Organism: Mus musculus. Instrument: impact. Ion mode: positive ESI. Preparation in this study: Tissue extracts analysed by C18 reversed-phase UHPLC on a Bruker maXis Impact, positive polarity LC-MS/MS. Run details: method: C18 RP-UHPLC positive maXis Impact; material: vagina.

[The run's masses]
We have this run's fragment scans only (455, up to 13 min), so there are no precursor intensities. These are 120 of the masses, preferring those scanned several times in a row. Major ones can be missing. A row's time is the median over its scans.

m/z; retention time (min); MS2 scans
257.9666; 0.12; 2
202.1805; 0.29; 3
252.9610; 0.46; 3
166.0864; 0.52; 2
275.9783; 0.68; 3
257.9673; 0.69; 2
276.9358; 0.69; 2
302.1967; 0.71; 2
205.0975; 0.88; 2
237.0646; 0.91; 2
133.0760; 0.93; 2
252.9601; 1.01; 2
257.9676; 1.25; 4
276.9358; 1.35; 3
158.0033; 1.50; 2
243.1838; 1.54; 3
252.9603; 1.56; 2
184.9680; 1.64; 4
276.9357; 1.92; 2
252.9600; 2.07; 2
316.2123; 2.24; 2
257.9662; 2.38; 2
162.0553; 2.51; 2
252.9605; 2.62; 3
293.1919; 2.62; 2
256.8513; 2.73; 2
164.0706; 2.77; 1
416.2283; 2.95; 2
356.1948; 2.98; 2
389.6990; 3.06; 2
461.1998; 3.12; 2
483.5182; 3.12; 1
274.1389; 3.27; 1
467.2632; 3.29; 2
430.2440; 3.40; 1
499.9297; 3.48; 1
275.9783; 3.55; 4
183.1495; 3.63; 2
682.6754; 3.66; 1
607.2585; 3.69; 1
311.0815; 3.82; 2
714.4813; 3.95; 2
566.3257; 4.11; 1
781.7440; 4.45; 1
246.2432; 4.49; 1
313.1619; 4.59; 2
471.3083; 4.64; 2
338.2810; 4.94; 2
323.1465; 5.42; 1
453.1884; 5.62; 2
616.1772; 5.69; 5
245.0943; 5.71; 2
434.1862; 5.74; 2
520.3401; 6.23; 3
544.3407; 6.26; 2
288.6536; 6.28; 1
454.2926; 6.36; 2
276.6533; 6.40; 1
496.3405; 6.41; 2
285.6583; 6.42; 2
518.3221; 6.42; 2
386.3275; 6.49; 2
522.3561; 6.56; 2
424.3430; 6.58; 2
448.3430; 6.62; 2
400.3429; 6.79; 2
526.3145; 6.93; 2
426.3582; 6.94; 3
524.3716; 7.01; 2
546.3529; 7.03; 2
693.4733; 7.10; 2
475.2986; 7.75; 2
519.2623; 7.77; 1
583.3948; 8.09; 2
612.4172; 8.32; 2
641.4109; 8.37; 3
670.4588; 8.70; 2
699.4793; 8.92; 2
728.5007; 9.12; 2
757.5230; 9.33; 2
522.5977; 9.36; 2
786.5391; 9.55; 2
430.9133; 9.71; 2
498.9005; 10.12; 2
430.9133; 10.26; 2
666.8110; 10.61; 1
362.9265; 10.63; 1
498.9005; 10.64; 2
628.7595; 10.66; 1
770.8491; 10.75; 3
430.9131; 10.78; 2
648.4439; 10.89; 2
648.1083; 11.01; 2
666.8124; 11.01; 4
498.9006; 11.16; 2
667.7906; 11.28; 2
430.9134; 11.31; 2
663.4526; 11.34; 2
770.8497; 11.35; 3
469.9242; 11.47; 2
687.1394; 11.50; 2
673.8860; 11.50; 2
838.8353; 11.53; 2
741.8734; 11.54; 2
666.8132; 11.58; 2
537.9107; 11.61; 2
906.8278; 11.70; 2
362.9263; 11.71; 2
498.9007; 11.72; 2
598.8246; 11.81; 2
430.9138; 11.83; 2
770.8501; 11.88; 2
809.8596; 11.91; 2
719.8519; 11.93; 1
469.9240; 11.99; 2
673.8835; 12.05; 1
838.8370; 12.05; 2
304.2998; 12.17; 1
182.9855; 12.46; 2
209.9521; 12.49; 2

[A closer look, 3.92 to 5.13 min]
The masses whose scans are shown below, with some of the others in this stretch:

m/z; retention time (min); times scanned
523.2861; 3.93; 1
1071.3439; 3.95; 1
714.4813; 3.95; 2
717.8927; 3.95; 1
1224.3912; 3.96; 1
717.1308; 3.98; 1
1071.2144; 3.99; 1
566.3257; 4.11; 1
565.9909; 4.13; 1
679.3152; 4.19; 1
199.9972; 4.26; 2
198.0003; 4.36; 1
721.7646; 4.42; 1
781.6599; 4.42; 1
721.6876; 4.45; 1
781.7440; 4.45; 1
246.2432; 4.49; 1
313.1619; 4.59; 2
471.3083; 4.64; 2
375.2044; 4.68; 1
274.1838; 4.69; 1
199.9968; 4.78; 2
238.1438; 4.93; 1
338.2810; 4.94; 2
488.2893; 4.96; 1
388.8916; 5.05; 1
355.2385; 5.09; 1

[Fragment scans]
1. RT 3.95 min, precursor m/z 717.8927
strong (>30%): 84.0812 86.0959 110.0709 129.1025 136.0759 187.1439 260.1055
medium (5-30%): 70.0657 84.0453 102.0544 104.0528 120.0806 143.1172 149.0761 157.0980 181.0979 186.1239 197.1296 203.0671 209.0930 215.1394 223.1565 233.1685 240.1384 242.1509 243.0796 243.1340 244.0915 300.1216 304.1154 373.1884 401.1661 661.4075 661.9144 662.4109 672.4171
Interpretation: By mass alone: 136.0759 C8H10NO+, 129.1025 C6H13N2O+, 120.0806 C8H10N+, 110.0709 C5H8N3+, 102.0544 C4H8NO2+, 86.0959 C5H12N+, 84.0812 C5H10N+, 70.0657 C4H8N+. Often a marker: 136.0759 (tyrosine immonium), 120.0806 (phenylalanine immonium), 110.0709 (histidine immonium); isomers are possible. Formula: undetermined. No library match.

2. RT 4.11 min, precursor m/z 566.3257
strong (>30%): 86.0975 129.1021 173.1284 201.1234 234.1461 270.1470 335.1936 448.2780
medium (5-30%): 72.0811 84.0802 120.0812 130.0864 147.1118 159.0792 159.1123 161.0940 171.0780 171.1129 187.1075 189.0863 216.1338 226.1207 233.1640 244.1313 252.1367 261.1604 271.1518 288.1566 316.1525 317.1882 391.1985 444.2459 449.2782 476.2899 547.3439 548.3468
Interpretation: By mass alone: 173.1284 C8H17N2O2+, 171.1129 C8H15N2O2+, 130.0864 C6H12NO2+, 129.1021 C6H13N2O+, 120.0812 C8H10N+, 84.0802 C5H10N+, 72.0811 C4H10N+. Formula: undetermined. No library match.

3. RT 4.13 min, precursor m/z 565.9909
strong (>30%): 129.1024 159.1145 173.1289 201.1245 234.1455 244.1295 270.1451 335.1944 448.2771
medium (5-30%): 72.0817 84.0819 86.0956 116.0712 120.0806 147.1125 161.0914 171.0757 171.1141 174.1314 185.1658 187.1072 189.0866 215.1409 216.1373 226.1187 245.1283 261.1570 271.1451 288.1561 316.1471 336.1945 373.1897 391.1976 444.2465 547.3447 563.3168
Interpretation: By mass alone: 173.1289 C8H17N2O2+, 147.1125 C6H15N2O2+, 129.1024 C6H13N2O+, 120.0806 C8H10N+, 116.0712 C5H10NO2+. Formula: undetermined. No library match.

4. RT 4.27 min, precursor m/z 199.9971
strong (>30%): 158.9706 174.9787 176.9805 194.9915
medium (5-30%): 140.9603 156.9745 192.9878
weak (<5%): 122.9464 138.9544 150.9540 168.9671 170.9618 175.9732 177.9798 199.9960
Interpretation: Reads as inorganic or metal-containing ion.

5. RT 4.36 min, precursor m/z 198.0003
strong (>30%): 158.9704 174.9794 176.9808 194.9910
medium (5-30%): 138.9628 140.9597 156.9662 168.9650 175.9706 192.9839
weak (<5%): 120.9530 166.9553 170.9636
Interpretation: Reads as inorganic or metal-containing ion.

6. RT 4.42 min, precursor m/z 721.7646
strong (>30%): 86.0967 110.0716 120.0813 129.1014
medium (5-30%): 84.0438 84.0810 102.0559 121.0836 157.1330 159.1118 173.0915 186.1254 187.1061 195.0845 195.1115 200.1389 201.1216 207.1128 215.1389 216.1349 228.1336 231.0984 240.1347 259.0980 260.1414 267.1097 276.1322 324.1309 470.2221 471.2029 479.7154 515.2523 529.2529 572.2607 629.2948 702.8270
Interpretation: By mass alone: 173.0915 C7H13N2O3+, 120.0813 C8H10N+, 86.0967 C5H12N+, 84.0810 C5H10N+, 84.0438 C4H6NO+. Often a marker: 120.0813 (phenylalanine immonium), 86.0967 (leucine or isoleucine immonium), 84.0810 (lysine or pipecolate immonium); isomers are possible. Formula: undetermined. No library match.

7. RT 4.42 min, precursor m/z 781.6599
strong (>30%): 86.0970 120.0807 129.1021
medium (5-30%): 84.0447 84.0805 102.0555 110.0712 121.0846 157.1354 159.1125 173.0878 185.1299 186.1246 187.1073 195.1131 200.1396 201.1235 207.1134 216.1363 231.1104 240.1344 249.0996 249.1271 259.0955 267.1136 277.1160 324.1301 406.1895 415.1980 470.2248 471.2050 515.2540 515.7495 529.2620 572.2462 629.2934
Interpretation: By mass alone: 129.1021 C6H13N2O+, 120.0807 C8H10N+, 110.0712 C5H8N3+, 102.0555 C4H8NO2+, 86.0970 C5H12N+, 84.0805 C5H10N+, 84.0447 C4H6NO+. Often a marker: 120.0807 (phenylalanine immonium), 110.0712 (histidine immonium), 86.0970 (leucine or isoleucine immonium); isomers are possible. Formula: undetermined. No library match.

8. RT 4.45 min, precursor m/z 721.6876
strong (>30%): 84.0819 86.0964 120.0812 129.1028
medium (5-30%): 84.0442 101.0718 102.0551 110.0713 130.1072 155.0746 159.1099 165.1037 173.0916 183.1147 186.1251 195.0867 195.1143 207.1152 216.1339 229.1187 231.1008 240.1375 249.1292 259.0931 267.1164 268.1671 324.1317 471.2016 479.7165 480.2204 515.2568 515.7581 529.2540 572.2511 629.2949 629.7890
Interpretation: By mass alone: 173.0916 C7H13N2O3+, 129.1028 C6H13N2O+, 120.0812 C8H10N+, 110.0713 C5H8N3+, 102.0551 C4H8NO2+, 86.0964 C5H12N+, 84.0442 C4H6NO+. Often a marker: 120.0812 (phenylalanine immonium), 110.0713 (histidine immonium), 86.0964 (leucine or isoleucine immonium); isomers are possible. Formula: undetermined. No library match.

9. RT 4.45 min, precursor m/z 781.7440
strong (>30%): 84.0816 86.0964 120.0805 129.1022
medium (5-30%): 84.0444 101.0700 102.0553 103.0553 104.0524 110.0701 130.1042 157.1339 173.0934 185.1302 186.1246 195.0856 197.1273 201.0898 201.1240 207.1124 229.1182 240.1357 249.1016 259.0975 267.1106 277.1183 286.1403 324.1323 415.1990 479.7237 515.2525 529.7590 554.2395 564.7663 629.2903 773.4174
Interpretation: By mass alone: 157.1339 C8H17N2O+, 129.1022 C6H13N2O+, 120.0805 C8H10N+, 102.0553 C4H8NO2+, 86.0964 C5H12N+, 84.0444 C4H6NO+. Often a marker: 120.0805 (phenylalanine immonium), 86.0964 (leucine or isoleucine immonium), 84.0444 (glutamate or glutamine fragment); isomers are possible. Formula: undetermined. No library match.

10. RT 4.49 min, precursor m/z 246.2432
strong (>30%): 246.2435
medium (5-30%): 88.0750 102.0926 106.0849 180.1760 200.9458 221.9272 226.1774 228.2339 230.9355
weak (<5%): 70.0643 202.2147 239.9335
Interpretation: Ion formula C14H32NO2+; adduct and structure open. This scan alone may not settle the call.

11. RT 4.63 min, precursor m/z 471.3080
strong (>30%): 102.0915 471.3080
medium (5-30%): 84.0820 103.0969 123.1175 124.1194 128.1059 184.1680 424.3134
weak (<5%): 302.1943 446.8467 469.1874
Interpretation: Tentative composition C24H43N2O7+. This scan alone may not settle the call.
Fragment ions: 471.3080 C24H43N2O7+ (precursor); 123.1175 C9H15+; 102.0915 C5H12NO+

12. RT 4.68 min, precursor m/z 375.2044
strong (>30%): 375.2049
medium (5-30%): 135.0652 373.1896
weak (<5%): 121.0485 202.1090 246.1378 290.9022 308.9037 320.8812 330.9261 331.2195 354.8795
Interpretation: Ion formula C22H28N2NaO2+; adduct and structure open. This ion alone may not settle the call.

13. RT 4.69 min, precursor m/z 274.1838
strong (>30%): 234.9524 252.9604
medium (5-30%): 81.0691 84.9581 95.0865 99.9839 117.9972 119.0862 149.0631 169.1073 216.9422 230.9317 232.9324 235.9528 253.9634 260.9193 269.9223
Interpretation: Reads as inorganic or metal-containing ion.

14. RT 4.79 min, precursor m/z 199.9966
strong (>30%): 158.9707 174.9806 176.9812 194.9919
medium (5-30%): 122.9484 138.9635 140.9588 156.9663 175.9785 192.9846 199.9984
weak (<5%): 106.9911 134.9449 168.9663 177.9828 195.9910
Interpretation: Reads as inorganic or metal-containing ion.

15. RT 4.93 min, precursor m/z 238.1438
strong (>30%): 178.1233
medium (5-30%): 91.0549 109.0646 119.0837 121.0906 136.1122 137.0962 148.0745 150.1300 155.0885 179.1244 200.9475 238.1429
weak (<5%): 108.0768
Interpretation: Ion C13H20NO3+, likely [M+H]+ of C13H19NO3; structure open.
Fragment ions: 238.1429 C13H20NO3+ (precursor); 178.1233 C11H16NO+ (loss of C2H4O2); 137.0962 C9H13O+; 136.1122 C9H14N+; 109.0646 C7H9O+; 91.0549 C7H7+

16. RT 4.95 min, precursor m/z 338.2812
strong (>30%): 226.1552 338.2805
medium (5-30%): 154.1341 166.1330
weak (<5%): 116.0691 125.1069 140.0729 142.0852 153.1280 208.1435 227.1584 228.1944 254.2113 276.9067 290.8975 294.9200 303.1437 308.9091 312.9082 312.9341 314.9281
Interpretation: By mass alone: 154.1341 C8H16N3+, 153.1280 C10H17O+, 125.1069 C7H13N2+. Candidate ion formulas, none certain: C19H36N3O2+, score 0.11. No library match.

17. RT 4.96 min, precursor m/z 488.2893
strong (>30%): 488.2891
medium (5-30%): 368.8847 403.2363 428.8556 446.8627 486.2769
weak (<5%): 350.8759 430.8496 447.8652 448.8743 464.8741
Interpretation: Tentative composition C28H39N3NaO3+. This scan alone may not settle the call.

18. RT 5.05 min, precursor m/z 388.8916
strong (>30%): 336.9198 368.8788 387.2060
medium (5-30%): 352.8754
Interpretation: Reads as inorganic or metal-containing ion.

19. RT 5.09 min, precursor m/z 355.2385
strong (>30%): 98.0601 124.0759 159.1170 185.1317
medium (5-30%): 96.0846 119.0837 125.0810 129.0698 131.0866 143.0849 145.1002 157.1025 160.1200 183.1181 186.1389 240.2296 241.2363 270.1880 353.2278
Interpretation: Tentative composition C22H31N2O2+.
Fragment ions: 185.1317 C14H17+; 159.1170 C12H15+; 143.0849 C11H11+; 129.0698 C10H9+; 124.0759 C7H10NO+; 98.0601 C5H8NO+

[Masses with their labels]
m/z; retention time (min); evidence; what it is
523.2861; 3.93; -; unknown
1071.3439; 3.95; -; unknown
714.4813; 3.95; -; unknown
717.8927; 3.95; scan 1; unknown
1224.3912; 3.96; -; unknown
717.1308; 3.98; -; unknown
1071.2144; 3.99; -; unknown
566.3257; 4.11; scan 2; unknown
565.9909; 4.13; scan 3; unknown
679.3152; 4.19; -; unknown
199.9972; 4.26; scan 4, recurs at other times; probably an inorganic or metal-containing ion (perhaps background, or a peak's tail)
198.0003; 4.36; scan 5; probably an inorganic or metal-containing ion
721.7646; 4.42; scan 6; unknown
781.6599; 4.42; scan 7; unknown
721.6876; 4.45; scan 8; unknown
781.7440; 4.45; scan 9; unknown
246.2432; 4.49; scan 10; probably C14H32NO2+
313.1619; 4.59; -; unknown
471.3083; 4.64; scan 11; tentatively C24H43N2O7+
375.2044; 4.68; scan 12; probably C22H28N2NaO2+
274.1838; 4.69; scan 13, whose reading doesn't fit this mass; unknown
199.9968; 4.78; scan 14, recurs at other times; probably an inorganic or metal-containing ion (perhaps background, or a peak's tail)
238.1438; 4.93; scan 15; probably C13H19NO3 [M+H]+
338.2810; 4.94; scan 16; unknown
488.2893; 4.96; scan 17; tentatively C28H39N3NaO3+
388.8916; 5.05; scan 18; probably an inorganic or metal-containing ion
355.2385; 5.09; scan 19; tentatively C22H31N2O2+